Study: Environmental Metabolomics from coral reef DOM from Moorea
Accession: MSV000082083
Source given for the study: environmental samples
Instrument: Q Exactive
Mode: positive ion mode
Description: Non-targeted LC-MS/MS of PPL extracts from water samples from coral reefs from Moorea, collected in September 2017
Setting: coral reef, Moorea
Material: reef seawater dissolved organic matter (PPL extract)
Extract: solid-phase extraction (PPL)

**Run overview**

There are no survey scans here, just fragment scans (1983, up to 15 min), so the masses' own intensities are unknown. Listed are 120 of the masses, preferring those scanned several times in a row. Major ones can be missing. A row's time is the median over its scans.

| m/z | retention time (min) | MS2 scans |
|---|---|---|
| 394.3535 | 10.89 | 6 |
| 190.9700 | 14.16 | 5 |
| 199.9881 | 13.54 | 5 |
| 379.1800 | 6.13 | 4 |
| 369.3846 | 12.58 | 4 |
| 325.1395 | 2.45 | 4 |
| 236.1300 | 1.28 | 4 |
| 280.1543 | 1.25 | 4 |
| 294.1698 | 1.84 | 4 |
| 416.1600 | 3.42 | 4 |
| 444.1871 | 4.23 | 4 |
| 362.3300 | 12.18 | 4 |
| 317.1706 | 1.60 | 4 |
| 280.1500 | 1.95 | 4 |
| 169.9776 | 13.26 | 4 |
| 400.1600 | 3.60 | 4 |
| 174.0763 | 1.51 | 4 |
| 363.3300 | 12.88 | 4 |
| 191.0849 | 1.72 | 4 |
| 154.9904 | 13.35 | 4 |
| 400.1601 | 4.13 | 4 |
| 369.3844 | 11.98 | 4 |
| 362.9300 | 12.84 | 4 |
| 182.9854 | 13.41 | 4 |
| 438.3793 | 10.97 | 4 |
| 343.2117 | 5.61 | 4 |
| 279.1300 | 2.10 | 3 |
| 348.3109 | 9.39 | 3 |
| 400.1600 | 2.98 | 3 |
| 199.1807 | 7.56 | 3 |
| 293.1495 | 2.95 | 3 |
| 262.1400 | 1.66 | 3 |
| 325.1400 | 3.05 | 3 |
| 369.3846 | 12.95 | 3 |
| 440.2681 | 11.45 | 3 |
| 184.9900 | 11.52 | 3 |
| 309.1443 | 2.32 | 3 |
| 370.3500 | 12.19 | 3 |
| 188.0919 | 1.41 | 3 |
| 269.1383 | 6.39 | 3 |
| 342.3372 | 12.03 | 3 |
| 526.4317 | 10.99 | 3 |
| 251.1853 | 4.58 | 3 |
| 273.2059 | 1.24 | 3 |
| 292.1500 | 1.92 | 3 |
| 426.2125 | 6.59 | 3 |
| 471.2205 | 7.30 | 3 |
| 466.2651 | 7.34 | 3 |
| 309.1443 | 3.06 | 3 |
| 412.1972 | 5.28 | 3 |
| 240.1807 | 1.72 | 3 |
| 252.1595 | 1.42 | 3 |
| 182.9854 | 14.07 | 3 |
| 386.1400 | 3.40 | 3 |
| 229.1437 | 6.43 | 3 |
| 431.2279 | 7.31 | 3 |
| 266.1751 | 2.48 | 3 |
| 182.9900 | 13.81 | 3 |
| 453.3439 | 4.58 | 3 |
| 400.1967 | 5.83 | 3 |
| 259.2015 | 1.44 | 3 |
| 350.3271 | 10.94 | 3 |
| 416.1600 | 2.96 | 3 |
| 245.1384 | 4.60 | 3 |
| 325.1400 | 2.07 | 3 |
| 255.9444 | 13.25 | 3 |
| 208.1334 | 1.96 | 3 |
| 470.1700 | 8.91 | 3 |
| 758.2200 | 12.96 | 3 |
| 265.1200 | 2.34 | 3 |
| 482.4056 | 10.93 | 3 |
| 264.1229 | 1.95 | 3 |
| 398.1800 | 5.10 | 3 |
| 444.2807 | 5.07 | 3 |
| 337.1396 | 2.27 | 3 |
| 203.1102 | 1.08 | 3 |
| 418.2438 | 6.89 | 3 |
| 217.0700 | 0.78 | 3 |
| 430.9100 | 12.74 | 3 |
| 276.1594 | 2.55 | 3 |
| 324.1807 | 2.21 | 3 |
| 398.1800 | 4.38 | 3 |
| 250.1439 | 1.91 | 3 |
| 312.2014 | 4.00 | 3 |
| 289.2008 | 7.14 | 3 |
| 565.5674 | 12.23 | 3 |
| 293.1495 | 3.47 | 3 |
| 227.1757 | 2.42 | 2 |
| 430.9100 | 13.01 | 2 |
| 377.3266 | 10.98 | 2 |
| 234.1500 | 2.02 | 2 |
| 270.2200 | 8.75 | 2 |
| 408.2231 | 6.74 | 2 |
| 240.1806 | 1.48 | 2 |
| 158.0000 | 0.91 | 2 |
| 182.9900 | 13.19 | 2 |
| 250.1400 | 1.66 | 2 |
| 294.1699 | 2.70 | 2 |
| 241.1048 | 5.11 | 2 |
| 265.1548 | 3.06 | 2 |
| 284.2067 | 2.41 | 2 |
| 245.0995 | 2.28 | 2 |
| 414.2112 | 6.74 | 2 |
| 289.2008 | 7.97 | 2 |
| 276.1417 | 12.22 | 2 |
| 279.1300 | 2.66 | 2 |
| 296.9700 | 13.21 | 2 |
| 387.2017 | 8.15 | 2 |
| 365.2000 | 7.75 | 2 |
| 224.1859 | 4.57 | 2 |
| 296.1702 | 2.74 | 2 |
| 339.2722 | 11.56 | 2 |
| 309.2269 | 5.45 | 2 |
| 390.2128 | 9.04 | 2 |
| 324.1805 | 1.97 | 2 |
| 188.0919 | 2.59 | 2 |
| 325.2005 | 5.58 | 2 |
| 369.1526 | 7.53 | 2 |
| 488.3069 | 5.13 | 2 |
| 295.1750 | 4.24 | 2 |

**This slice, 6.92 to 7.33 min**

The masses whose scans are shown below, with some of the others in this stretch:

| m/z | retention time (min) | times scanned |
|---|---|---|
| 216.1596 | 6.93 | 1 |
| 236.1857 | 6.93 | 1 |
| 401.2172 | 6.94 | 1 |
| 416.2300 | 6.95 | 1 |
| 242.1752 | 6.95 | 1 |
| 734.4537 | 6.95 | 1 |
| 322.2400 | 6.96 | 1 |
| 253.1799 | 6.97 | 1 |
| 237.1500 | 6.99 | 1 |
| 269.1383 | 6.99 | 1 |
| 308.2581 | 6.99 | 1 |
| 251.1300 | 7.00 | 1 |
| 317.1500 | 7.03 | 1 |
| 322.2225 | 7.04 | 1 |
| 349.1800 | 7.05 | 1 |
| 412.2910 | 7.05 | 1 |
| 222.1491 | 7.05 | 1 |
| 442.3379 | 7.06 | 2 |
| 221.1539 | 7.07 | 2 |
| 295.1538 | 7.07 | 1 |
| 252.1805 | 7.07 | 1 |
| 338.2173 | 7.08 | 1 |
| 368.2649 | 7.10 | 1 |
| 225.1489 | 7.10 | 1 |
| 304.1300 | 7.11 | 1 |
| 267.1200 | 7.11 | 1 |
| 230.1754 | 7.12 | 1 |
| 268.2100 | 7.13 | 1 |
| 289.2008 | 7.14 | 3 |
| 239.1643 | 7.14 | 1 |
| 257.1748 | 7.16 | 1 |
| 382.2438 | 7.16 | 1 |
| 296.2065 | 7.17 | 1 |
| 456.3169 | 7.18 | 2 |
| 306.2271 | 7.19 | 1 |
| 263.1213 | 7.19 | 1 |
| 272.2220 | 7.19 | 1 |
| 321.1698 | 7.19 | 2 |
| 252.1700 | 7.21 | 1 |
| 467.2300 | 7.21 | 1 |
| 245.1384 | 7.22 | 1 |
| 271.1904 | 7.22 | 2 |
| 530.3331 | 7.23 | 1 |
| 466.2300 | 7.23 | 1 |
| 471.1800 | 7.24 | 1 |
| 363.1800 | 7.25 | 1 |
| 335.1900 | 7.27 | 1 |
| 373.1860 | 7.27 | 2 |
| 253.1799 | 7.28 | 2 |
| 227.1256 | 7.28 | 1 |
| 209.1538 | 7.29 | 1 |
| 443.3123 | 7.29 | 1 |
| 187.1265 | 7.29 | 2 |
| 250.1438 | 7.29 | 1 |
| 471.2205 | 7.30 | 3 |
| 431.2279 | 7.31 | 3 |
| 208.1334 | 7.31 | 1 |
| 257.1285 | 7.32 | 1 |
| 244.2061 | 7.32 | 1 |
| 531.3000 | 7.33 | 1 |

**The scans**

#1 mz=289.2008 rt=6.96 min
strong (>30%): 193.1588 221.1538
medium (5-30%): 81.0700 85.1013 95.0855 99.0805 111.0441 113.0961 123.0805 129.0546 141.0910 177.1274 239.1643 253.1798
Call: Ion C15H29O5+, likely [M+H]+ of C15H28O5; structure open.
Peak formulas, by exact mass: 253.1798 C15H25O3+ (loss of 2 H2O); 239.1643 C14H23O3+; 221.1538 C14H21O2+; 193.1588 C13H21O+; 177.1274 C12H17O+; 141.0910 C8H13O2+ (loss of C7H16O3); 129.0546 C6H9O3+ (loss of C9H20O2); 123.0805 C8H11O+; 113.0961 C7H13O+ (loss of C8H16O4); 111.0441 C6H7O2+; 99.0805 C6H11O+ (loss of C9H18O4); 95.0855 C7H11+ (loss of C8H18O5); 85.1013 C6H13+; 81.0700 C6H9+

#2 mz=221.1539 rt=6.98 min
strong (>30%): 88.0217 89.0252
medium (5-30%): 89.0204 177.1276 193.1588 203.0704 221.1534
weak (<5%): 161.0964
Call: Best ion formula, uncertain: C14H21O2+. A better scan would help confirm this. Much of the strong signal is not assigned to this ion.

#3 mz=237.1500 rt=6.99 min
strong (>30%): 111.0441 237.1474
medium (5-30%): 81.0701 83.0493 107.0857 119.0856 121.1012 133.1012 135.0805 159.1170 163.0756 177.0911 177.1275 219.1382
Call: Small ions: 159.1170 C12H15+, 135.0805 C9H11O+, 133.1012 C10H13+, 121.1012 C9H13+, 119.0856 C9H11+, 111.0441 C6H7O2+, 107.0857 C8H11+, 83.0493 C5H7O+, 81.0701 C6H9+. Formula: undetermined. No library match.

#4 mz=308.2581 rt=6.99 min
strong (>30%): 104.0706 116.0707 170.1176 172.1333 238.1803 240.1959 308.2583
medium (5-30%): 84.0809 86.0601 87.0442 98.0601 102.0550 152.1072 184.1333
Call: The ion is C19H34NO2+.
Peak formulas, by exact mass: 308.2583 precursor; 240.1959 C14H26NO2+ (loss of C5H8); 238.1803 C14H24NO2+ (loss of C5H10); 184.1333 C10H18NO2+ (loss of C9H16); 172.1333 C9H18NO2+ (loss of C10H16); 170.1176 C9H16NO2+ (loss of C10H18); 152.1072 C9H14NO+ (loss of C10H20O); 116.0707 C5H10NO2+ (loss of C14H24); 104.0706 C4H10NO2+; 102.0550 C4H8NO2+; 98.0601 C5H8NO+; 87.0442 C4H7O2+; 86.0601 C4H8NO+; 84.0809 C5H10N+

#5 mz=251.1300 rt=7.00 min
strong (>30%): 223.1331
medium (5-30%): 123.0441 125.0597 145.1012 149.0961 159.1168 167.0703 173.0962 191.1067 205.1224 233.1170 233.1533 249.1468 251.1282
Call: Small ions: 159.1168 C12H15+, 145.1012 C11H13+. Formula: undetermined. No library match.

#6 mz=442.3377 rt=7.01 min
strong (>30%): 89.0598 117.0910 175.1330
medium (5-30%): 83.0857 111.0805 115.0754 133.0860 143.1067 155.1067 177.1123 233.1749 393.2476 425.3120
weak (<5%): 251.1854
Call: Likely PPG (7), CC(O)COC(C)COC(C)COC(C)COC(C)COC(C)COC(C)CO (C21H44O8, [M+NH4]+).
Peak formulas, by exact mass: 425.3120 C21H45O8+ (loss of NH3); 251.1854 C12H27O5+ (loss of C9H21NO3); 233.1749 C12H25O4+; 177.1123 C8H17O4+; 175.1330 C9H19O3+; 155.1067 C9H15O2+; 143.1067 C8H15O2+; 133.0860 C6H13O3+; 117.0910 C6H13O2+; 115.0754 C6H11O2+; 111.0805 C7H11O+; 89.0598 C4H9O2+ (piece *COC(C)CO); 83.0857 C6H11+
Candidates for C21H44O8 [M+NH4]+, with the chance of each: 71% PPG (7), CC(O)COC(C)COC(C)COC(C)COC(C)COC(C)COC(C)CO; 4% CC(O)COCC(C)OCC(C)OCC(C)OCC(C)OCC(C)OCC(C)O; 25% none of these

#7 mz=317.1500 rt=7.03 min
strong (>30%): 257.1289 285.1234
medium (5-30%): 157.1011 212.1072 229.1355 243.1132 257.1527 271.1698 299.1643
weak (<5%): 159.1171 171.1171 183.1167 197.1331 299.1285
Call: Ion C17H21N2O4+, likely [M+H]+ of C17H20N2O4; structure open.
Peak formulas, by exact mass: 285.1234 C16H17N2O3+ (loss of CH4O); 257.1289 C15H17N2O2+ (loss of C2H4O2); 243.1132 C14H15N2O2+ (loss of C3H6O2); 212.1072 C14H14NO+ (loss of C3H7NO3); 197.1331 C15H17+ (loss of C2H4N2O4); 183.1167 C14H15+ (loss of C3H6N2O4); 171.1171 C13H15+ (loss of C4H6N2O4); 159.1171 C12H15+ (loss of C5H6N2O4); 157.1011 C12H13+ (loss of C5H8N2O4)

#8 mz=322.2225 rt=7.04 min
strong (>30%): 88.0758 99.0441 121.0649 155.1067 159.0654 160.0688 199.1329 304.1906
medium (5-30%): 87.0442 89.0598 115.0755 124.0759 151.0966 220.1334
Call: Best ion formula, uncertain: C15H32NO6+. The call may need more than this one scan.
Peak formulas, by exact mass: 220.1334 C13H18NO2+; 159.0654 C7H11O4+; 155.1067 C9H15O2+; 151.0966 C6H15O4+ (loss of C9H17NO2); 121.0649 C8H9O+; 115.0755 C6H11O2+; 99.0441 C5H7O2+; 89.0598 C4H9O2+; 87.0442 C4H7O2+

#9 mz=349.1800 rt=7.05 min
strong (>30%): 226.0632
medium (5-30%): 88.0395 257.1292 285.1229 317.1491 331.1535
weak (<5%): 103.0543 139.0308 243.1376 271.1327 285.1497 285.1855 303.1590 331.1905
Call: Tentative formulas, best first: C23H25O3+, score 0.60. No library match.

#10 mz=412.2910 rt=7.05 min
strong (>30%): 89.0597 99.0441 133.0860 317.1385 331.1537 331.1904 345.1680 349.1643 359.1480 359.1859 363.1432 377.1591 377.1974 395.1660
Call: The ion is C19H42NO8+. A better scan would help confirm this. Much of the strong signal is not assigned to this ion.

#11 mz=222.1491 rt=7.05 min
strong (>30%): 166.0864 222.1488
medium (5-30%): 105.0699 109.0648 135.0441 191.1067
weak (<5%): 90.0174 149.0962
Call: The ion is C13H20NO2+. Class: Benzene and substituted derivatives.
Peak formulas, by exact mass: 222.1488 precursor; 191.1067 C12H15O2+ (loss of CH5N); 166.0864 C9H12NO2+ (loss of C4H8); 149.0962 C10H13O+ (loss of C3H7NO); 135.0441 C8H7O2+ (loss of C5H13N); 109.0648 C7H9O+ (loss of C6H11NO); 105.0699 C8H9+ (loss of C5H11NO2)

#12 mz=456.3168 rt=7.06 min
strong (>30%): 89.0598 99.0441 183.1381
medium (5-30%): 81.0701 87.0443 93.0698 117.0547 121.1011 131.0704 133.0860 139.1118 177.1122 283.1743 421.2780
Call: Ion C21H46NO9+, likely [M+NH4]+ of C21H42O9; structure open.
Peak formulas, by exact mass: 283.1743 C12H27O7+ (loss of C9H19NO2); 183.1381 C11H19O2+; 177.1122 C8H17O4+; 139.1118 C9H15O+; 133.0860 C6H13O3+; 131.0704 C6H11O3+; 121.1011 C9H13+; 117.0547 C5H9O3+; 99.0441 C5H7O2+; 93.0698 C7H9+; 89.0598 C4H9O2+; 87.0443 C4H7O2+; 81.0701 C6H9+

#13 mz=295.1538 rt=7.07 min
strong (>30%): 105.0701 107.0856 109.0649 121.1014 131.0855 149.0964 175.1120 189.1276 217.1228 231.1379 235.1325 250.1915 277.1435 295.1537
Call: The ion is C16H23O5+.
Peak formulas, by exact mass: 295.1537 precursor; 277.1435 C16H21O4+ (loss of H2O); 235.1325 C14H19O3+ (loss of C2H4O2); 231.1379 C15H19O2+ (loss of CH2O2 + H2O); 217.1228 C14H17O2+ (loss of C2H6O3); 189.1276 C13H17O+ (loss of C3H6O4); 175.1120 C12H15O+ (loss of C4H8O4); 149.0964 C10H13O+ (loss of C6H10O4); 131.0855 C10H11+ (loss of C6H12O5); 121.1014 C9H13+ (loss of C7H10O5); 109.0649 C7H9O+ (loss of C9H14O4); 107.0856 C8H11+ (loss of C8H12O5); 105.0701 C8H9+ (loss of C8H14O5)

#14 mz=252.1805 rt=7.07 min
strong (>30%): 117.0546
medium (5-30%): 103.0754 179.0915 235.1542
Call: The ion is C11H26NO5+.
Peak formulas, by exact mass: 235.1542 C11H23O5+ (loss of NH3); 179.0915 C7H15O5+ (loss of C4H11N); 117.0546 C5H9O3+; 103.0754 C5H11O2+ (loss of C6H15NO3)

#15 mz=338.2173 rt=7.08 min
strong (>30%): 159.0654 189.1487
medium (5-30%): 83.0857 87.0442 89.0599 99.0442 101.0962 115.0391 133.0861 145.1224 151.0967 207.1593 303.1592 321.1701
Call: Ion C15H32NO7+, likely [M+NH4]+ of C15H28O7; structure open.
Peak formulas, by exact mass: 207.1593 C10H23O4+ (loss of C5H9NO3); 189.1487 C10H21O3+ (loss of C5H11NO4); 159.0654 C7H11O4+; 151.0967 C6H15O4+ (loss of C9H17NO3); 145.1224 C8H17O2+ (loss of C7H15NO5); 133.0861 C6H13O3+; 115.0391 C5H7O3+; 101.0962 C6H13O+; 99.0442 C5H7O2+; 89.0599 C4H9O2+; 87.0442 C4H7O2+; 83.0857 C6H11+
Candidates for C15H28O7 [M+NH4]+, with the chance of each: 7% CCCCOCCOCCOCCOC(=O)CCCC(=O)O (in silico); 4% CCCCOCCOCCOCCOC(=O)C(C)OC(C)=O (in silico); 89% none of these

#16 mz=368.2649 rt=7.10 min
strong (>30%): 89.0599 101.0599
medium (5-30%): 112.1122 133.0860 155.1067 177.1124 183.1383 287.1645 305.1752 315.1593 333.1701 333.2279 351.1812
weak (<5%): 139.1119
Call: Ion C17H38NO7+, likely [M+NH4]+ of C17H34O7; structure open.
Peak formulas, by exact mass: 333.2279 C17H33O6+ (loss of H2O + NH3); 183.1383 C11H19O2+; 177.1124 C8H17O4+ (loss of C9H21NO3); 155.1067 C9H15O2+; 139.1119 C9H15O+; 133.0860 C6H13O3+; 101.0599 C5H9O2+; 89.0599 C4H9O2+

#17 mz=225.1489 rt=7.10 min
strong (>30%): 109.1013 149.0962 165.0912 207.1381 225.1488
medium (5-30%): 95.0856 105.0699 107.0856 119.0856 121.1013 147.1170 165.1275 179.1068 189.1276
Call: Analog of 7-methylidene-10-oxo-4-propan-2-ylundec-5-enoic acid (C=C(C=CC(CCC(=O)O)C(C)C)CCC(C)=O); mass difference -28.0313, -C2H4. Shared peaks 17, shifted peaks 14. Likely C13H20O3, observed as [M+H]+. Treat the relationship as a lead only.
Peak formulas, by exact mass: 225.1488 precursor; 207.1381 C13H19O2+ (loss of H2O); 189.1276 C13H17O+ (loss of 2 H2O); 179.1068 C11H15O2+ (loss of C2H6O); 165.1275 C11H17O+ (loss of C2H4O2); 165.0912 C10H13O2+ (loss of C3H8O); 149.0962 C10H13O+ (loss of C3H8O2); 147.1170 C11H15+ (loss of C2H6O3); 121.1013 C9H13+ (loss of C4H8O3); 119.0856 C9H11+ (loss of C4H10O3); 109.1013 C8H13+ (loss of C5H8O3); 107.0856 C8H11+ (loss of C5H10O3); 105.0699 C8H9+ (loss of C5H12O3); 95.0856 C7H11+ (loss of C6H10O3)

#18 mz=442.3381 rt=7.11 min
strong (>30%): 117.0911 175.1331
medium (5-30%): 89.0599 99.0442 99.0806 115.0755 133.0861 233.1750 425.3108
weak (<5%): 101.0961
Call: Likely PPG (7), CC(O)COC(C)COC(C)COC(C)COC(C)COC(C)COC(C)CO (C21H44O8, [M+NH4]+).
Peak formulas, by exact mass: 425.3108 C21H45O8+ (loss of NH3); 233.1750 C12H25O4+; 175.1331 C9H19O3+; 133.0861 C6H13O3+; 117.0911 C6H13O2+; 115.0755 C6H11O2+; 99.0806 C6H11O+; 99.0442 C5H7O2+; 89.0599 C4H9O2+ (piece *COC(C)CO)
Candidates for C21H44O8 [M+NH4]+, with the chance of each: 73% PPG (7), CC(O)COC(C)COC(C)COC(C)COC(C)COC(C)COC(C)CO; 4% CC(O)COCC(C)OCC(C)OCC(C)OCC(C)OCC(C)OCC(C)O; 23% none of these

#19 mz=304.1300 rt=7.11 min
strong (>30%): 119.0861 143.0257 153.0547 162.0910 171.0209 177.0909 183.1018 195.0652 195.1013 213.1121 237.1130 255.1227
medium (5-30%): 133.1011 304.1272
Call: Small ions: 162.0910 C10H12NO+, 153.0547 C8H9O3+, 133.1011 C10H13+, 119.0861 C9H11+. Tentative formulas, best first: C15H18N3O4+, score 0.32. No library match.

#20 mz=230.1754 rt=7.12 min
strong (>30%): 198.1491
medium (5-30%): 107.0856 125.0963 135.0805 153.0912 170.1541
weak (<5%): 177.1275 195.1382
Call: Ion C12H24NO3+, likely [M+H]+ of C12H23NO3; structure open.
Peak formulas, by exact mass: 198.1491 C11H20NO2+ (loss of CH4O); 195.1382 C12H19O2+ (loss of H2O + NH3); 170.1541 C10H20NO+ (loss of C2H4O2); 153.0912 C9H13O2+; 135.0805 C9H11O+; 125.0963 C8H13O+ (loss of C4H11NO2); 107.0856 C8H11+

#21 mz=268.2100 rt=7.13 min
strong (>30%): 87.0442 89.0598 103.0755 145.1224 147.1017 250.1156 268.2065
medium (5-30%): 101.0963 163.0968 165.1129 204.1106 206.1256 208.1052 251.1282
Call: Formula: undetermined. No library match.

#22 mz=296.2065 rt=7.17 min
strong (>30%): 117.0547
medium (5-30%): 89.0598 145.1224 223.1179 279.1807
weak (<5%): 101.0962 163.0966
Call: [M+NH4]+ of C13H26O6; best candidate, uncertain: methyl 2-[2-[2-(2-butoxyethoxy)ethoxy]ethoxy]acetate, CCCCOCCOCCOCCOCC(=O)OC.
Peak formulas, by exact mass: 279.1807 C13H27O6+ (loss of NH3); 223.1179 C9H19O6+ (loss of C4H11N); 145.1224 C8H17O2+ (loss of C5H13NO4); 117.0547 C5H9O3+; 101.0962 C6H13O+ (loss of C7H17NO5); 89.0598 C4H9O2+
Candidates for C13H26O6 [M+NH4]+, with the chance of each: 66% methyl 2-[2-[2-(2-butoxyethoxy)ethoxy]ethoxy]acetate, CCCCOCCOCCOCCOCC(=O)OC; 34% none of these

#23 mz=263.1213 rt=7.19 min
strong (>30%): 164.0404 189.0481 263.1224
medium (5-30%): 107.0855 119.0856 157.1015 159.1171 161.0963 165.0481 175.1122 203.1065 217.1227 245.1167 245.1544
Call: Tentative formulas, best first: C14H19N2OS+, score 0.61. Assuming C14H19N2OS+: assigned product ions: 189.0481 C10H9N2S+, 175.1122 C12H15O+, 165.0481 C8H9N2S+, 161.0963 C11H13O+, 159.1171 C12H15+, 157.1015 C12H13+, 119.0856 C9H11+, 107.0855 C8H11+. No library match.

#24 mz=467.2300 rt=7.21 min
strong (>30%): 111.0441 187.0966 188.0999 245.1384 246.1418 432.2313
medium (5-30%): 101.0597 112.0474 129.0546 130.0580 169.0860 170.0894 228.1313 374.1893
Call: Small ions: 169.0860 C9H13O3+, 129.0546 C6H9O3+, 111.0441 C6H7O2+, 101.0597 C5H9O2+. Formula: undetermined. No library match.

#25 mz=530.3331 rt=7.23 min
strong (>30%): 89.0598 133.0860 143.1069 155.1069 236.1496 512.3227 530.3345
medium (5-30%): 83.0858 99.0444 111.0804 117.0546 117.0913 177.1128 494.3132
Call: Best ion formula, uncertain: C27H48NO9+.
Peak formulas, by exact mass: 530.3345 precursor; 512.3227 C27H46NO8+ (loss of H2O); 236.1496 C10H22NO5+; 177.1128 C8H17O4+; 155.1069 C9H15O2+; 143.1069 C8H15O2+; 133.0860 C6H13O3+; 117.0913 C6H13O2+; 117.0546 C5H9O3+; 111.0804 C7H11O+; 99.0444 C5H7O2+; 89.0598 C4H9O2+; 83.0858 C6H11+

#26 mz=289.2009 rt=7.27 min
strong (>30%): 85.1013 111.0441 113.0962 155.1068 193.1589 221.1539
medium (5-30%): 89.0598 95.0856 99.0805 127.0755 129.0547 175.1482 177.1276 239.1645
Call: Ion C15H29O5+, likely [M+H]+ of C15H28O5; structure open.
Peak formulas, by exact mass: 239.1645 C14H23O3+; 221.1539 C14H21O2+; 193.1589 C13H21O+; 177.1276 C12H17O+; 175.1482 C13H19+; 155.1068 C9H15O2+ (loss of C6H14O3); 129.0547 C6H9O3+ (loss of C9H20O2); 127.0755 C7H11O2+ (loss of C8H18O3); 113.0962 C7H13O+ (loss of C8H16O4); 111.0441 C6H7O2+; 99.0805 C6H11O+ (loss of C9H18O4); 95.0856 C7H11+ (loss of C8H18O5); 89.0598 C4H9O2+; 85.1013 C6H13+

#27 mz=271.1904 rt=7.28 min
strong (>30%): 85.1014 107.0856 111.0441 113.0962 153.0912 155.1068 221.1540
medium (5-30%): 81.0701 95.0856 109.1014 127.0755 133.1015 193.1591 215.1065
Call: Ion C15H27O4+, likely [M+H]+ of C15H26O4; structure open.
Peak formulas, by exact mass: 221.1540 C14H21O2+; 193.1591 C13H21O+ (loss of C2H6O3); 155.1068 C9H15O2+ (loss of C6H12O2); 153.0912 C9H13O2+ (loss of C6H14O2); 133.1015 C10H13+; 127.0755 C7H11O2+ (loss of C8H16O2); 113.0962 C7H13O+ (loss of C8H14O3); 111.0441 C6H7O2+ (loss of C9H20O2); 109.1014 C8H13+ (loss of C7H14O4); 107.0856 C8H11+ (loss of C7H16O4); 95.0856 C7H11+ (loss of C8H16O4); 85.1014 C6H13+ (loss of C9H14O4); 81.0701 C6H9+ (loss of C9H18O4)

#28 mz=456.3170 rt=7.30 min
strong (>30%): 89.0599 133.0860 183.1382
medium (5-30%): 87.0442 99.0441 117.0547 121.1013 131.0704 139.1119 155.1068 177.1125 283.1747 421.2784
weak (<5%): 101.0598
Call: Ion C21H46NO9+, likely [M+NH4]+ of C21H42O9; structure open. Class: Fatty Acyls.
Peak formulas, by exact mass: 283.1747 C12H27O7+ (loss of C9H19NO2); 183.1382 C11H19O2+; 177.1125 C8H17O4+; 155.1068 C9H15O2+; 139.1119 C9H15O+; 133.0860 C6H13O3+; 131.0704 C6H11O3+; 121.1013 C9H13+; 117.0547 C5H9O3+; 101.0598 C5H9O2+; 99.0441 C5H7O2+; 89.0599 C4H9O2+; 87.0442 C4H7O2+

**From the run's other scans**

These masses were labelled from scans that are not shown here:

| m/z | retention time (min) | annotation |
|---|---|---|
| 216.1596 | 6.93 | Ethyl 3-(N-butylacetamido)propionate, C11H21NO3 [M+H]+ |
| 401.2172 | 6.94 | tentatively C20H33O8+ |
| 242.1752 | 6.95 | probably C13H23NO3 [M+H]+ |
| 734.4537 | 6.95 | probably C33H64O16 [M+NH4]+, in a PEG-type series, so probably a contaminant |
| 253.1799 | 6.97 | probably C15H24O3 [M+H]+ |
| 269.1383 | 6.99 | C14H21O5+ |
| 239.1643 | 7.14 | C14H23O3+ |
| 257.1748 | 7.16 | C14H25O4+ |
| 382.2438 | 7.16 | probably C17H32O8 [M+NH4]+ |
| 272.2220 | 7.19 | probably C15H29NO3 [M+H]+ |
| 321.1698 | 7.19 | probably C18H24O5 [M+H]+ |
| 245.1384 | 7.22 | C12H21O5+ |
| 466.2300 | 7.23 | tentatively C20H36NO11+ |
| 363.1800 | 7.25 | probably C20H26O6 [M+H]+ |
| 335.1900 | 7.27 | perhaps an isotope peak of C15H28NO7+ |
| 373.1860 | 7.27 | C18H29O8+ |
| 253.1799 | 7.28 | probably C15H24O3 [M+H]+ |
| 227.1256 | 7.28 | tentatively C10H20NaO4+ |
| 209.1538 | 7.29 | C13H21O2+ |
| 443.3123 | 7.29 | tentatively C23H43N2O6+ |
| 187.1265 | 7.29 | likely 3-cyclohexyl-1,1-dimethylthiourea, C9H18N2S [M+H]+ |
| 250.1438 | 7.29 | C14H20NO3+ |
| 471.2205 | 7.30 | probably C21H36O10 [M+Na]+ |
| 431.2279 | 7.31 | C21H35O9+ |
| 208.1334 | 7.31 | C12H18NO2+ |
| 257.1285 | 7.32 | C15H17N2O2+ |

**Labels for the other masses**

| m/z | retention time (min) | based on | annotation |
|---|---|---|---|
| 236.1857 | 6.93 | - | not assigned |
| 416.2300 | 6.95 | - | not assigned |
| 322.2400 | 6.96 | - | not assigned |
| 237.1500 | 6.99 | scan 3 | not assigned |
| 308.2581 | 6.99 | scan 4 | C19H34NO2+ |
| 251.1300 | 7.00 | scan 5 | not assigned |
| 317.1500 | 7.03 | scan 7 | probably C17H20N2O4 [M+H]+ |
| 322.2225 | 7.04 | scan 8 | tentatively C15H32NO6+ |
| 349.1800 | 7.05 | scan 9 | not assigned |
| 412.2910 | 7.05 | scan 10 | probably C19H42NO8+ (the spectrum may be mixed) |
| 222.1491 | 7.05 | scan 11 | C13H20NO2+ |
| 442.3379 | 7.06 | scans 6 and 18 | likely PPG (7), C21H44O8 [M+NH4]+, usually a lab contaminant |
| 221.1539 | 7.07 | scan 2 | tentatively C14H21O2+ (the spectrum may be mixed) |
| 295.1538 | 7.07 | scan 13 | C16H23O5+ |
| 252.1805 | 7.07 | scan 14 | C11H26NO5+ |
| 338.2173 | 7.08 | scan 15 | probably C15H28O7 [M+NH4]+ |
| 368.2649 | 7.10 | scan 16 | probably C17H34O7 [M+NH4]+ |
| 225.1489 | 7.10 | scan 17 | probably C13H20O3 [M+H]+ |
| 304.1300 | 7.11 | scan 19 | not assigned |
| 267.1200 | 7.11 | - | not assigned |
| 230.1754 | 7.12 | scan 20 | probably C12H23NO3 [M+H]+ |
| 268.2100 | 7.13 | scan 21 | not assigned |
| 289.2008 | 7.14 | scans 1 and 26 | probably C15H28O5 [M+H]+ |
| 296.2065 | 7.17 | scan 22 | tentatively methyl 2-[2-[2-(2-butoxyethoxy)ethoxy]ethoxy]acetate, C13H26O6 [M+NH4]+, usually a lab contaminant |
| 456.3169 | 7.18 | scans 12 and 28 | probably C21H42O9 [M+NH4]+ |
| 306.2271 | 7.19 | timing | probably [M+NH4]+ of the molecule that gives 289.2008 (C15H28O5) |
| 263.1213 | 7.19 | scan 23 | not assigned |
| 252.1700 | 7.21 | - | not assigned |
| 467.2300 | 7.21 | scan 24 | not assigned |
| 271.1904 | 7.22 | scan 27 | probably C15H26O4 [M+H]+ |
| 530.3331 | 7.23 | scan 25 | tentatively C27H48NO9+ |
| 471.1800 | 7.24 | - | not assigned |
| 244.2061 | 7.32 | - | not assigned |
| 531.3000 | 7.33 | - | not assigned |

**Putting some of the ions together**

- At 7.14 min, 2 masses probably come from one molecule, C15H28O5: 289.2008 [M+H]+ and 306.2271 [M+NH4]+.